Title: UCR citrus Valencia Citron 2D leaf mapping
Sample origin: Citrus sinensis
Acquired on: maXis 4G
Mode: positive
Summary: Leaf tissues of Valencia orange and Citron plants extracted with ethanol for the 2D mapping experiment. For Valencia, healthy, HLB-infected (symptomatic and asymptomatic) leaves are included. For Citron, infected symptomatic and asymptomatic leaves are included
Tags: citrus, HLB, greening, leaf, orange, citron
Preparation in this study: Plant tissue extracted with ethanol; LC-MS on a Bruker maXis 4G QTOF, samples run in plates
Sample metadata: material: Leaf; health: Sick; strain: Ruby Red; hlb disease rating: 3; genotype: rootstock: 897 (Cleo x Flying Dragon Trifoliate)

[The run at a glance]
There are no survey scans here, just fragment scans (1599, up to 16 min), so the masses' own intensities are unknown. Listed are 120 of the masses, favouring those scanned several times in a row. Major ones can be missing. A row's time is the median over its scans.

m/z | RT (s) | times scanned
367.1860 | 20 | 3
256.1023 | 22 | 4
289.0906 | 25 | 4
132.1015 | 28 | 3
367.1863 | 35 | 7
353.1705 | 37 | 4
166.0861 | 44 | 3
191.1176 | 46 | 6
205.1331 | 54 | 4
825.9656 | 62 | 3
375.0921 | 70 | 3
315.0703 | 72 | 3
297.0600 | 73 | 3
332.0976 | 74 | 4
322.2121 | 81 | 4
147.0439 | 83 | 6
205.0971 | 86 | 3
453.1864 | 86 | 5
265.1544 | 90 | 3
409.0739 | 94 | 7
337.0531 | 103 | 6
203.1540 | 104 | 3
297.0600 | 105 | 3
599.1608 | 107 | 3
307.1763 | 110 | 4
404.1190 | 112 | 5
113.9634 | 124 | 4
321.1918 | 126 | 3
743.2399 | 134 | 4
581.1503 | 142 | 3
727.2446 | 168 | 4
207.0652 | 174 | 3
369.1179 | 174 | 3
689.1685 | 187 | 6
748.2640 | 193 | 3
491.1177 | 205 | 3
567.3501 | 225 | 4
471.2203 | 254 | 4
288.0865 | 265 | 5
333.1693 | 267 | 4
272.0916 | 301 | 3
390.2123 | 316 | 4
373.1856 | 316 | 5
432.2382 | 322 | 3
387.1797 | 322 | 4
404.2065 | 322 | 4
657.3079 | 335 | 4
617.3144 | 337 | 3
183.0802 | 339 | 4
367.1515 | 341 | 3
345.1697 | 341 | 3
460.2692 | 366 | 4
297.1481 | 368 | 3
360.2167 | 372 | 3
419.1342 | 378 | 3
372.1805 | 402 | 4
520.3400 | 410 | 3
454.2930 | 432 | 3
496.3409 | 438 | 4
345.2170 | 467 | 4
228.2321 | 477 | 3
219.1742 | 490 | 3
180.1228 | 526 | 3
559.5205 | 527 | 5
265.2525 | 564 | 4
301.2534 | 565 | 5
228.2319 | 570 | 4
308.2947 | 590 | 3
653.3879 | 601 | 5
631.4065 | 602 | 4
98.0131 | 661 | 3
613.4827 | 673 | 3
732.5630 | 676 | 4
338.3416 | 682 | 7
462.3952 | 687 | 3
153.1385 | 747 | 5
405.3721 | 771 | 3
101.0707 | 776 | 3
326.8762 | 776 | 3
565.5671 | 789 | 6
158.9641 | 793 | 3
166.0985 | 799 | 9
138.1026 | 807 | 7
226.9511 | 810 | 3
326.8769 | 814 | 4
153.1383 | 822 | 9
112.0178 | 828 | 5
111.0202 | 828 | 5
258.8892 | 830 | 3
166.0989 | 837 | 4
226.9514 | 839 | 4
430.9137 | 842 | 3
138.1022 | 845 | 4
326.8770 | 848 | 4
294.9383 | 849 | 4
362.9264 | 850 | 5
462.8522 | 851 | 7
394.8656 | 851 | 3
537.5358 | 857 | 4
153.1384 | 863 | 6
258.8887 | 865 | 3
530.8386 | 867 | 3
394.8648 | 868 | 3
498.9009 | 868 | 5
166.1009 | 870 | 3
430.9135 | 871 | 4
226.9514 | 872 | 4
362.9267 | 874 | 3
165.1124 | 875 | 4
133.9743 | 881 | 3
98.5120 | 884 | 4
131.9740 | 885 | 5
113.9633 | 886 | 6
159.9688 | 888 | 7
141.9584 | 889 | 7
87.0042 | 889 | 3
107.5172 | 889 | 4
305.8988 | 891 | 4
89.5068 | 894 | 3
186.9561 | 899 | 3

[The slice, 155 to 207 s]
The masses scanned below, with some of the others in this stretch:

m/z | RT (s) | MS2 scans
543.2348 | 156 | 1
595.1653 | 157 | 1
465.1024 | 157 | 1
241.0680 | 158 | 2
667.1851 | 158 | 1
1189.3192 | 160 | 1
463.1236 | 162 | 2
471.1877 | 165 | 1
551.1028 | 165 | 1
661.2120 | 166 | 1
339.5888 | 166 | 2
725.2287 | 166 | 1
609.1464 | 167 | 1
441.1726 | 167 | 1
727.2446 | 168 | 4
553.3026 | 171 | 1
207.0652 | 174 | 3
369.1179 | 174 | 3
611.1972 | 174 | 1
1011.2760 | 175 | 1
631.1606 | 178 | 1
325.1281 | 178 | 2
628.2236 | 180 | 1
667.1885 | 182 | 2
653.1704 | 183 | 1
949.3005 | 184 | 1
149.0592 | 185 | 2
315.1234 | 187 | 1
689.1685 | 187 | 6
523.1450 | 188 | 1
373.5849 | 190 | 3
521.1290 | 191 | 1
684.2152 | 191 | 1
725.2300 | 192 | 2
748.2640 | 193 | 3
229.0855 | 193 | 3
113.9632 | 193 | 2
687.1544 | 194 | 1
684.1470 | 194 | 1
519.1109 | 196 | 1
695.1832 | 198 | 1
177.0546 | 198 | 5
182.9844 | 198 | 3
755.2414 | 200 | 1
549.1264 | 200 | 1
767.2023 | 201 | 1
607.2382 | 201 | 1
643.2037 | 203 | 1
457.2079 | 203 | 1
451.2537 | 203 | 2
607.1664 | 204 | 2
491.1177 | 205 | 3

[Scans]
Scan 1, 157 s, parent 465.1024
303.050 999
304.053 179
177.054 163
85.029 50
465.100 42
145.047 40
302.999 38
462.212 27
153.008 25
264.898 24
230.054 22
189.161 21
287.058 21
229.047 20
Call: The ion is C21H21O12+.
Peak assignments: 85.029: C4H5O2+; 177.054: C10H9O3+; 303.050: C15H11O7+ (loss of C6H10O5); 465.100: C21H21O12+ (precursor)

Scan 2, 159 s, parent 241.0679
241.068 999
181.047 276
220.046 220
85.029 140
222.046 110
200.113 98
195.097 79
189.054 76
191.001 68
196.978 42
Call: Tentatively triacetin, CC(=O)OCC(COC(C)=O)OC(C)=O (C9H14O6, [M+Na]+).

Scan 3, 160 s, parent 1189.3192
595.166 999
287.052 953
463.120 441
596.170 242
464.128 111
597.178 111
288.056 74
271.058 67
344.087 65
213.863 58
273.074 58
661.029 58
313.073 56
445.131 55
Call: Tentative composition C54H61O30+. Another ion of the same compound would help confirm this. Some main peaks are unassigned, so the spectrum may be mixed.

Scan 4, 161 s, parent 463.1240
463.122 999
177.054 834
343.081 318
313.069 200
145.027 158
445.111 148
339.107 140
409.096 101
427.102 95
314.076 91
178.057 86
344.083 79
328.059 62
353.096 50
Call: The ion is C22H23O11+. A better scan would help confirm this.
Peak assignments: 145.027: C9H5O2+; 177.054: C10H9O3+; 313.069: C17H13O6+ (loss of C5H10O5); 339.107: C16H19O8+ (loss of C6H4O3); 343.081: C18H15O7+ (loss of C4H8O4); 427.102: C22H19O9+ (loss of 2 H2O); 445.111: C22H21O10+ (loss of H2O); 463.122: C22H23O11+ (precursor)

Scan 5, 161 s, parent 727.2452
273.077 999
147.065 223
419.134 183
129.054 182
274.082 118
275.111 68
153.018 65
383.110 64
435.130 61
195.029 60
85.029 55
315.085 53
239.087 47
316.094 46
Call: Likely formula C33H42O18 ([M+H]+, ion C33H43O18+).

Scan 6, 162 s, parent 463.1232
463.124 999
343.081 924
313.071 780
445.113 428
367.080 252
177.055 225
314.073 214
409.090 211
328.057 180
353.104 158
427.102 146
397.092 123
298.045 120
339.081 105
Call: The ion is C22H23O11+. Class: Flavonoids.
Peak assignments: 177.055: C10H9O3+; 313.071: C17H13O6+ (loss of C5H10O5); 328.057: C17H12O7+•; 343.081: C18H15O7+ (loss of C4H8O4); 367.080: C20H15O7+; 397.092: C21H17O8+; 409.090: C22H17O8+ (loss of 3 H2O); 427.102: C22H19O9+ (loss of 2 H2O); 445.113: C22H21O10+ (loss of H2O); 463.124: C22H23O11+ (precursor)

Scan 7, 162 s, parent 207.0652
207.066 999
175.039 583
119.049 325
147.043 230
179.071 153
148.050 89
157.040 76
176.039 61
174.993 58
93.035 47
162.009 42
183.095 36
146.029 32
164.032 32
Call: Mass differences fit CO to 179.071, CH4O to 175.039.

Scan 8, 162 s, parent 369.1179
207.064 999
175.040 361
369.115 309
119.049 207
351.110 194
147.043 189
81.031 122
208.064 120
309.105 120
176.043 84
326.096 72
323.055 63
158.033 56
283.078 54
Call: Likely formula C17H20O9 ([M+H]+, ion C17H21O9+). Class: Cinnamic acids and derivatives.
Peak assignments: 119.049: C8H7O+; 147.043: C9H7O2+; 207.064: C11H11O4+ (loss of C6H10O5); 369.115: C17H21O9+ (precursor)

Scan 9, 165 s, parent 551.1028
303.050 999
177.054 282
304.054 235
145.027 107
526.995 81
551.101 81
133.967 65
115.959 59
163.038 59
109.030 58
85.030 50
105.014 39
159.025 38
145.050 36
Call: Likely formula C24H22O15 ([M+H]+, ion C24H23O15+). Class: Flavonoids.
Peak assignments: 145.027: C9H5O2+; 163.038: C9H7O3+; 177.054: C10H9O3+; 303.050: C15H11O7+; 551.101: C24H23O15+ (precursor)

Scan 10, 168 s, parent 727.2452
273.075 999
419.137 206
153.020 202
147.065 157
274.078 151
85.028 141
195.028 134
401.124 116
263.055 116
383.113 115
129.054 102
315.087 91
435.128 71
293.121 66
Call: Likely formula C33H42O18 ([M+H]+, ion C33H43O18+). Class: Flavonoids.
Peak assignments: 85.028: C4H5O2+; 129.054: C6H9O3+; 147.065: C6H11O4+; 195.028: C9H7O5+; 263.055: C13H11O6+; 273.075: C15H13O5+; 293.121: C12H21O8+; 383.113: C21H19O7+; 435.128: C21H23O10+
Structure candidates for C33H42O18 [M+H]+, most likely first: Naringin 6''-rhamnoside, CC1OC(OCC2OC(Oc3cc(O)c4c(c3)OC(c3ccc(O)cc3)CC4=O)C(OC3OC(C)C(O)C(O)C3O)C(O)C2O)C(O)C(O)C1O, p=0.16; CC1OC(OC2C(OC3C(Oc4cc(O)c5c(c4)OC(c4ccc(O)cc4)CC5=O)OC(CO)C(O)C3O)OC(C)C(O)C2O)C(O)C(O)C1O (in silico), p=0.04; something else, p=0.80

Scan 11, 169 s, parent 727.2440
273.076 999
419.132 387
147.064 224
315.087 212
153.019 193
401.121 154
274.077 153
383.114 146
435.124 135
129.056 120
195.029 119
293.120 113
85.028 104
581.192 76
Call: Likely formula C33H42O18 ([M+H]+, ion C33H43O18+). Class: Flavonoids.
Peak assignments: 85.028: C4H5O2+; 147.064: C6H11O4+; 153.019: C7H5O4+; 195.029: C9H7O5+; 273.076: C15H13O5+; 315.087: C17H15O6+; 401.121: C21H21O8+; 419.132: C21H23O9+
Structure candidates for C33H42O18 [M+H]+, most likely first: Naringin 6''-rhamnoside, CC1OC(OCC2OC(Oc3cc(O)c4c(c3)OC(c3ccc(O)cc3)CC4=O)C(OC3OC(C)C(O)C(O)C3O)C(O)C2O)C(O)C(O)C1O, p=0.16; CC1OC(OC2C(OC3C(Oc4cc(O)c5c(c4)OC(c4ccc(O)cc4)CC5=O)OC(CO)C(O)C3O)OC(C)C(O)C2O)C(O)C(O)C1O (in silico), p=0.04; something else, p=0.80

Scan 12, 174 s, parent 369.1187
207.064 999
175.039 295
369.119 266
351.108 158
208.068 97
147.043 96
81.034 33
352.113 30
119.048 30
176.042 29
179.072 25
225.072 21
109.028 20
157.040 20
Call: The ion is C17H21O9+. Class: Cinnamic acids and derivatives.
Peak assignments: 147.043: C9H7O2+; 175.039: C10H7O3+ (loss of C7H14O6); 207.064: C11H11O4+ (loss of C6H10O5); 351.108: C17H19O8+ (loss of H2O); 369.119: C17H21O9+ (precursor)

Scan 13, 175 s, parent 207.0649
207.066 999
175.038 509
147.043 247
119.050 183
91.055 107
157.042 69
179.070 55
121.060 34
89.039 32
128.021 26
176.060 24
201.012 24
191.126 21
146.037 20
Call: The ion is C11H11O4+. Class: Cinnamic acids and derivatives.
Peak assignments: 89.039: C7H5+ (loss of C4H6O4); 91.055: C7H7+ (loss of C4H4O4); 119.050: C8H7O+ (loss of C3H4O3); 147.043: C9H7O2+ (loss of C2H4O2); 175.038: C10H7O3+ (loss of CH4O); 179.070: C10H11O3+ (loss of CO); 207.066: C11H11O4+ (precursor)

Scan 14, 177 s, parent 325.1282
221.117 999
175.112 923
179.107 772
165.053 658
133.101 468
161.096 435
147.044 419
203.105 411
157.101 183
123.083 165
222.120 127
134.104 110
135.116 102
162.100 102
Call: Likely formula C16H20O7 ([M+H]+, ion C16H21O7+).
Peak assignments: 133.101: C10H13+ (loss of C6H8O7); 135.116: C10H15+ (loss of C6H6O7); 147.044: C9H7O2+ (loss of C7H14O5); 157.101: C12H13+ (loss of C4H8O7); 161.096: C11H13O+ (loss of C5H8O6); 165.053: C9H9O3+ (loss of C7H12O4); 175.112: C12H15O+ (loss of C4H6O6); 179.107: C11H15O2+ (loss of C5H6O5); 221.117: C13H17O3+ (loss of C3H4O4)

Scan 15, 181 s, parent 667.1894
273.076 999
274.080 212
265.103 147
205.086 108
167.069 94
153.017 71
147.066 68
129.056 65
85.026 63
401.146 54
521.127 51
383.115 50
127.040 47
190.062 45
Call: [M+H]+ of C30H34O17; a weak lead is 6''-O-Malonylnaringin, CC1OC(OC2C(Oc3cc(O)c4c(c3)OC(c3ccc(O)cc3)CC4=O)OC(COC(=O)CC(=O)O)C(O)C2O)C(O)C(O)C1O or something close to it. Class: Flavonoids. A better scan would help confirm this.
Peak assignments: 205.086: C12H13O3+; 273.076: C15H13O5+; 521.127: C24H25O13+ (loss of C6H10O4)

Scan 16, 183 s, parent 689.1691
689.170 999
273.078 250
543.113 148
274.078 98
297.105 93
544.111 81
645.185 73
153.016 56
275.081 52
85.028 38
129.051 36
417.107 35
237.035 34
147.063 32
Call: Tentative composition C30H34NaO17+. A better scan would help confirm this.

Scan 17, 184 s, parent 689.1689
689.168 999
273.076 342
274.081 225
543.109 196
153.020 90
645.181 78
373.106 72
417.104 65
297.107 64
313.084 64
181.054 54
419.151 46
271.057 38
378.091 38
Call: [M+Na]+ of C30H34O17; a weak lead is 6''-O-Malonylnaringin, CC1OC(OC2C(Oc3cc(O)c4c(c3)OC(c3ccc(O)cc3)CC4=O)OC(COC(=O)CC(=O)O)C(O)C2O)C(O)C(O)C1O or something close to it.
Peak assignments: 271.057: C13H12NaO5+; 273.076: C15H13O5+; 274.081: C13H15NaO5+•; 313.084: C19H14NaO3+; 373.106: C23H17O5+; 378.091: C16H19NaO9+•; 417.104: C17H21O12+; 543.109: C24H24NaO13+ (loss of C6H10O4); 645.181: C29H34NaO15+ (loss of CO2); 689.168: C30H34NaO17+ (precursor)

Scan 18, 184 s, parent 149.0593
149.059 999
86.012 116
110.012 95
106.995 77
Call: Tentative composition C9H9O2+. A better scan would help confirm this.

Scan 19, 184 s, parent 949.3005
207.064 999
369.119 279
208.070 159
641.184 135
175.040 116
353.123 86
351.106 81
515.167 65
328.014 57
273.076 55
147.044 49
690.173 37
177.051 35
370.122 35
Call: Likely formula C44H52O23 ([M+H]+, ion C44H53O23+).
Peak assignments: 147.044: C9H7O2+; 175.040: C10H7O3+; 207.064: C11H11O4+; 273.076: C15H13O5+; 351.106: C17H19O8+; 353.123: C17H21O8+; 369.119: C17H21O9+; 641.184: C32H33O14+

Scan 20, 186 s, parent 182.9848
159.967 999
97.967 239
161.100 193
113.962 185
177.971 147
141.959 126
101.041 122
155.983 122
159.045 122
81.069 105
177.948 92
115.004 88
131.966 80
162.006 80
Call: Likely inorganic or metal-containing ion.

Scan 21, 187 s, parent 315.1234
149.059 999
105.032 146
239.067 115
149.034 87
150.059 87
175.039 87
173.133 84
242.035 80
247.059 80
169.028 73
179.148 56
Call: Tentatively Diethylene glycol dibenzoate, O=C(OCCOCCOC(=O)c1ccccc1)c1ccccc1 (C18H18O5, [M+H]+). A better scan would help confirm this.
Peak assignments: 105.032: C7H5O+; 149.059: C9H9O2+ (loss of C9H10O3); 175.039: C10H7O3+ (loss of C8H12O2); 247.059: C13H11O5+ (loss of C5H8)
Structure candidates for C18H18O5 [M+H]+, most likely first: Diethylene glycol dibenzoate, O=C(OCCOCCOC(=O)c1ccccc1)c1ccccc1, p=0.52; something else, p=0.48

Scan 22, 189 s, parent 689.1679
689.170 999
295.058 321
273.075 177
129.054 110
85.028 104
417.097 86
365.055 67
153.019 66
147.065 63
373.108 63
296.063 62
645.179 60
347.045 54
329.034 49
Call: Likely formula C30H34O17 ([M+Na]+, ion C30H34NaO17+). Class: Flavonoids.
Peak assignments: 85.028: C4H5O2+; 129.054: C6H9O3+; 147.065: C6H11O4+; 153.019: C7H5O4+; 273.075: C15H13O5+; 295.058: C15H12NaO5+; 329.034: C9H13O13+; 347.045: C9H15O14+; 365.055: C9H17O15+; 373.108: C14H22NaO10+; 645.179: C29H34NaO15+ (loss of CO2); 689.170: C30H34NaO17+ (precursor)
Structure candidates for C30H34O17 [M+Na]+, most likely first: 6''-O-Malonylnaringin, CC1OC(OC2C(Oc3cc(O)c4c(c3)OC(c3ccc(O)cc3)CC4=O)OC(COC(=O)CC(=O)O)C(O)C2O)C(O)C(O)C1O, p=0.44; something else, p=0.56

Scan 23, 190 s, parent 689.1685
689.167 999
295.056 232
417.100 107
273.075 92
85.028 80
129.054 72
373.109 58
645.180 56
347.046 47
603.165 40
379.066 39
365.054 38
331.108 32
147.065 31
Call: Likely formula C30H34O17 ([M+Na]+, ion C30H34NaO17+). Class: Flavonoids.
Peak assignments: 85.028: C4H5O2+; 129.054: C6H9O3+; 147.065: C6H11O4+; 273.075: C15H13O5+; 295.056: C15H12NaO5+; 365.054: C9H17O15+; 373.109: C14H22NaO10+; 379.066: C17H15O10+; 417.100: C15H22NaO12+; 603.165: C27H32NaO14+ (loss of C3H2O3); 645.180: C29H34NaO15+ (loss of CO2); 689.167: C30H34NaO17+ (precursor)
Structure candidates for C30H34O17 [M+Na]+, most likely first: 6''-O-Malonylnaringin, CC1OC(OC2C(Oc3cc(O)c4c(c3)OC(c3ccc(O)cc3)CC4=O)OC(COC(=O)CC(=O)O)C(O)C2O)C(O)C(O)C1O, p=0.44; something else, p=0.56

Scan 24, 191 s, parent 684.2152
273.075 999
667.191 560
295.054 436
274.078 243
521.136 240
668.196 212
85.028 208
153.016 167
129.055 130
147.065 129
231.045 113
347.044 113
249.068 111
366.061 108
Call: Elutes with scan 17, and the two masses fit one molecule, C30H34O17, as [M+Na]+ there and [M+NH4]+ here. The ion is then C30H38NO17+.
Peak assignments: 85.028: C4H5O2+; 129.055: C6H9O3+; 147.065: C6H11O4+; 273.075: C15H13O5+; 347.044: C9H15O14+; 366.061: C19H12NO7+; 521.136: C20H27NO15+•

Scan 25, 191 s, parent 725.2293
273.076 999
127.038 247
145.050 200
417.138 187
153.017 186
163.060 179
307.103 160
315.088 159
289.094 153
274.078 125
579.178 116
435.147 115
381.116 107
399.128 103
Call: Melitidin, CC1OC(OC2C(Oc3cc(O)c4c(c3)OC(c3ccc(O)cc3)CC4=O)OC(COC(=O)CC(C)(O)CC(=O)O)C(O)C2O)C(O)C(O)C1O or a close isomer (C33H40O18, [M+H]+). Class: Flavonoids.
Peak assignments: 153.017: C7H5O4+; 163.060: C6H11O5+; 273.076: C15H13O5+; 399.128: C18H23O10+; 417.138: C18H25O11+
Structure candidates for C33H40O18 [M+H]+, most likely first: Melitidin, CC1OC(OC2C(Oc3cc(O)c4c(c3)OC(c3ccc(O)cc3)CC4=O)OC(COC(=O)CC(C)(O)CC(=O)O)C(O)C2O)C(O)C(O)C1O, p=0.46; CC1OC(OC2C(Oc3cc(O)c4c(c3)OC(c3ccc(O)cc3)CC4=O)OC(CO)C(OC(=O)CC(C)(O)CC(=O)O)C2O)C(O)C(O)C1O, p=0.04; something else, p=0.50

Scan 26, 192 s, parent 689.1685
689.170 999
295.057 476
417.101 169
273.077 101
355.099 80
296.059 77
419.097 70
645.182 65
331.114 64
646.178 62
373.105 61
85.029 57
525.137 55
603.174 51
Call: [M+Na]+ of C30H34O17; a weak lead is 6''-O-Malonylnaringin, CC1OC(OC2C(Oc3cc(O)c4c(c3)OC(c3ccc(O)cc3)CC4=O)OC(COC(=O)CC(=O)O)C(O)C2O)C(O)C(O)C1O or something close to it.
Peak assignments: 85.029: C4H5O2+; 295.057: C15H12NaO5+; 331.114: C16H20NaO6+; 355.099: C14H20NaO9+; 419.097: C20H19O10+; 689.170: C30H34NaO17+ (precursor)

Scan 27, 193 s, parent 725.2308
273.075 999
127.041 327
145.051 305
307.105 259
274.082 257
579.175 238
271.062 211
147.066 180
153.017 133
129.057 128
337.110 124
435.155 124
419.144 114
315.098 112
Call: [M+H]+ of C33H40O18; a weak lead is Melitidin, CC1OC(OC2C(Oc3cc(O)c4c(c3)OC(c3ccc(O)cc3)CC4=O)OC(COC(=O)CC(C)(O)CC(=O)O)C(O)C2O)C(O)C(O)C1O or something close to it.

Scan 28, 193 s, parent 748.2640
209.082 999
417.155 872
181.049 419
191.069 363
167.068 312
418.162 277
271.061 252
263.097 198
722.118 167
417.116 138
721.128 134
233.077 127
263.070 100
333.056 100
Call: Tentative composition C32H46NO19+.
Peak assignments: 181.049: C9H9O4+; 191.069: C11H11O3+; 209.082: C14H11NO+•; 263.070: C17H11O3+; 417.116: C21H21O9+; 417.155: C22H25O8+

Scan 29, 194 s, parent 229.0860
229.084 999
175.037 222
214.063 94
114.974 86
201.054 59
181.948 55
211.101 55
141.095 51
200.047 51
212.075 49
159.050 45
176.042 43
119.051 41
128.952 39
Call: The ion is C14H13O3+.

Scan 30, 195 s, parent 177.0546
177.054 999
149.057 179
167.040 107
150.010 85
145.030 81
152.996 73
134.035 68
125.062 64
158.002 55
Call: Tentative composition C10H9O3+.

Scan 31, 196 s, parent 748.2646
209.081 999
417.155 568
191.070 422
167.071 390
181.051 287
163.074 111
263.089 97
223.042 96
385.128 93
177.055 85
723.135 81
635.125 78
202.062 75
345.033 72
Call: Tentative composition C32H46NO19+. A better scan would help confirm this.
Peak assignments: 163.074: C10H11O2+; 167.071: C9H11O3+; 177.055: C10H9O3+; 191.070: C11H11O3+; 209.081: C11H13O4+; 385.128: C21H21O7+; 417.155: C22H25O8+

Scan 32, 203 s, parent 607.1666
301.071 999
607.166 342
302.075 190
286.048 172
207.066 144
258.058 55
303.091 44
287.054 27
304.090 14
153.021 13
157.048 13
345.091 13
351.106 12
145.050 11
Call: The ion is C28H31O15+. Class: Flavonoids.
Peak assignments: 301.071: C16H13O6+; 303.091: C9H19O11+; 607.166: C28H31O15+ (precursor)

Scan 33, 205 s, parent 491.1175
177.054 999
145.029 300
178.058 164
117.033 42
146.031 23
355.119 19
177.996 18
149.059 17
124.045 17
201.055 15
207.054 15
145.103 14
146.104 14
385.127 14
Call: The ion is C23H23O12+. Class: Cinnamic acids and derivatives.
Peak assignments: 117.033: C8H5O+; 145.029: C9H5O2+; 177.054: C10H9O3+

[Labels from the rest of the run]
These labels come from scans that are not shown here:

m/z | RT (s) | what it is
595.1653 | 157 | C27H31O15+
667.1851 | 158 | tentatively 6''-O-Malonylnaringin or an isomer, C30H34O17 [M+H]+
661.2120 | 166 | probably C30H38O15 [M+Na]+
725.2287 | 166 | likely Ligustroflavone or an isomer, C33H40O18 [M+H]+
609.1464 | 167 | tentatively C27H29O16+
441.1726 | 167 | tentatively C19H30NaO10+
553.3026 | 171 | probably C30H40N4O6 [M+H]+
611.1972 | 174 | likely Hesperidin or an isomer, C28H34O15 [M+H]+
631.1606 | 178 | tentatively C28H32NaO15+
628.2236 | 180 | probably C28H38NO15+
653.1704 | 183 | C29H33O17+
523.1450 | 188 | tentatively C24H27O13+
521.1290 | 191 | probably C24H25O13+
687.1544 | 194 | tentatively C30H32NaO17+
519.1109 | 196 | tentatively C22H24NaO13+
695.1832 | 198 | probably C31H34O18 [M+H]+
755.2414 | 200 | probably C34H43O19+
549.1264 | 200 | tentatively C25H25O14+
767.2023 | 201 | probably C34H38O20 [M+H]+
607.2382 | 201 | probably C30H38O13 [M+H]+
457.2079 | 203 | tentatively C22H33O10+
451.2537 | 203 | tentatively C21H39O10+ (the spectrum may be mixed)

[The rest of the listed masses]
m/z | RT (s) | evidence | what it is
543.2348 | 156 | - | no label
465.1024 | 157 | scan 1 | C21H21O12+
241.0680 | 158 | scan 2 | tentatively triacetin, C9H14O6 [M+Na]+
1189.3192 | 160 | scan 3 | tentatively C54H61O30+ (the spectrum may be mixed)
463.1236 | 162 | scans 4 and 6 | probably C22H23O11+
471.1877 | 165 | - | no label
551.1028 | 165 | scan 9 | probably C24H22O15 [M+H]+
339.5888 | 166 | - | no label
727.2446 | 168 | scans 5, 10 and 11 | probably C33H42O18 [M+H]+
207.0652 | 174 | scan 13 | C11H11O4+
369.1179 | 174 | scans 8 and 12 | probably C17H20O9 [M+H]+
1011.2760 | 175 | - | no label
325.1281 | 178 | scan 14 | probably C16H20O7 [M+H]+
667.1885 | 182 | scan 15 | tentatively 6''-O-Malonylnaringin or an isomer, C30H34O17 [M+H]+
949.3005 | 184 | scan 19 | probably C44H52O23 [M+H]+
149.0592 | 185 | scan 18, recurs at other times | tentatively C9H9O2+ (perhaps background, or a peak's tail)
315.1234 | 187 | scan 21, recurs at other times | tentatively Diethylene glycol dibenzoate, C18H18O5 [M+H]+, usually a lab contaminant (perhaps background, or a peak's tail)
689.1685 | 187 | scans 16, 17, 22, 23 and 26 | tentatively 6''-O-Malonylnaringin or an isomer, C30H34O17 [M+Na]+
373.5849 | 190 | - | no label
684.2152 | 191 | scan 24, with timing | probably [M+NH4]+ of the molecule that gives 689.1685 (tentatively 6''-O-Malonylnaringin or an isomer)
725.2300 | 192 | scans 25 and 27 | Melitidin or an isomer, C33H40O18 [M+H]+
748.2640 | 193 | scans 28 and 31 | tentatively C32H46NO19+
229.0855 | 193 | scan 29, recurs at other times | probably C14H13O3+ (perhaps background, or a peak's tail)
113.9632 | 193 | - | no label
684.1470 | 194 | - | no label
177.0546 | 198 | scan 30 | tentatively C10H9O3+
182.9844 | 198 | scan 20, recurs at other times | probably an inorganic or metal-containing ion (perhaps background, or a peak's tail)
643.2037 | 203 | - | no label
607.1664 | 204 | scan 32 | C28H31O15+
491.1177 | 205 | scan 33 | C23H23O12+

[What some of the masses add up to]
- At 187 s, 2 masses probably come from one molecule, tentatively 6''-O-Malonylnaringin or an isomer (C30H34O17): 689.1685 [M+Na]+ and 684.2152 [M+NH4]+.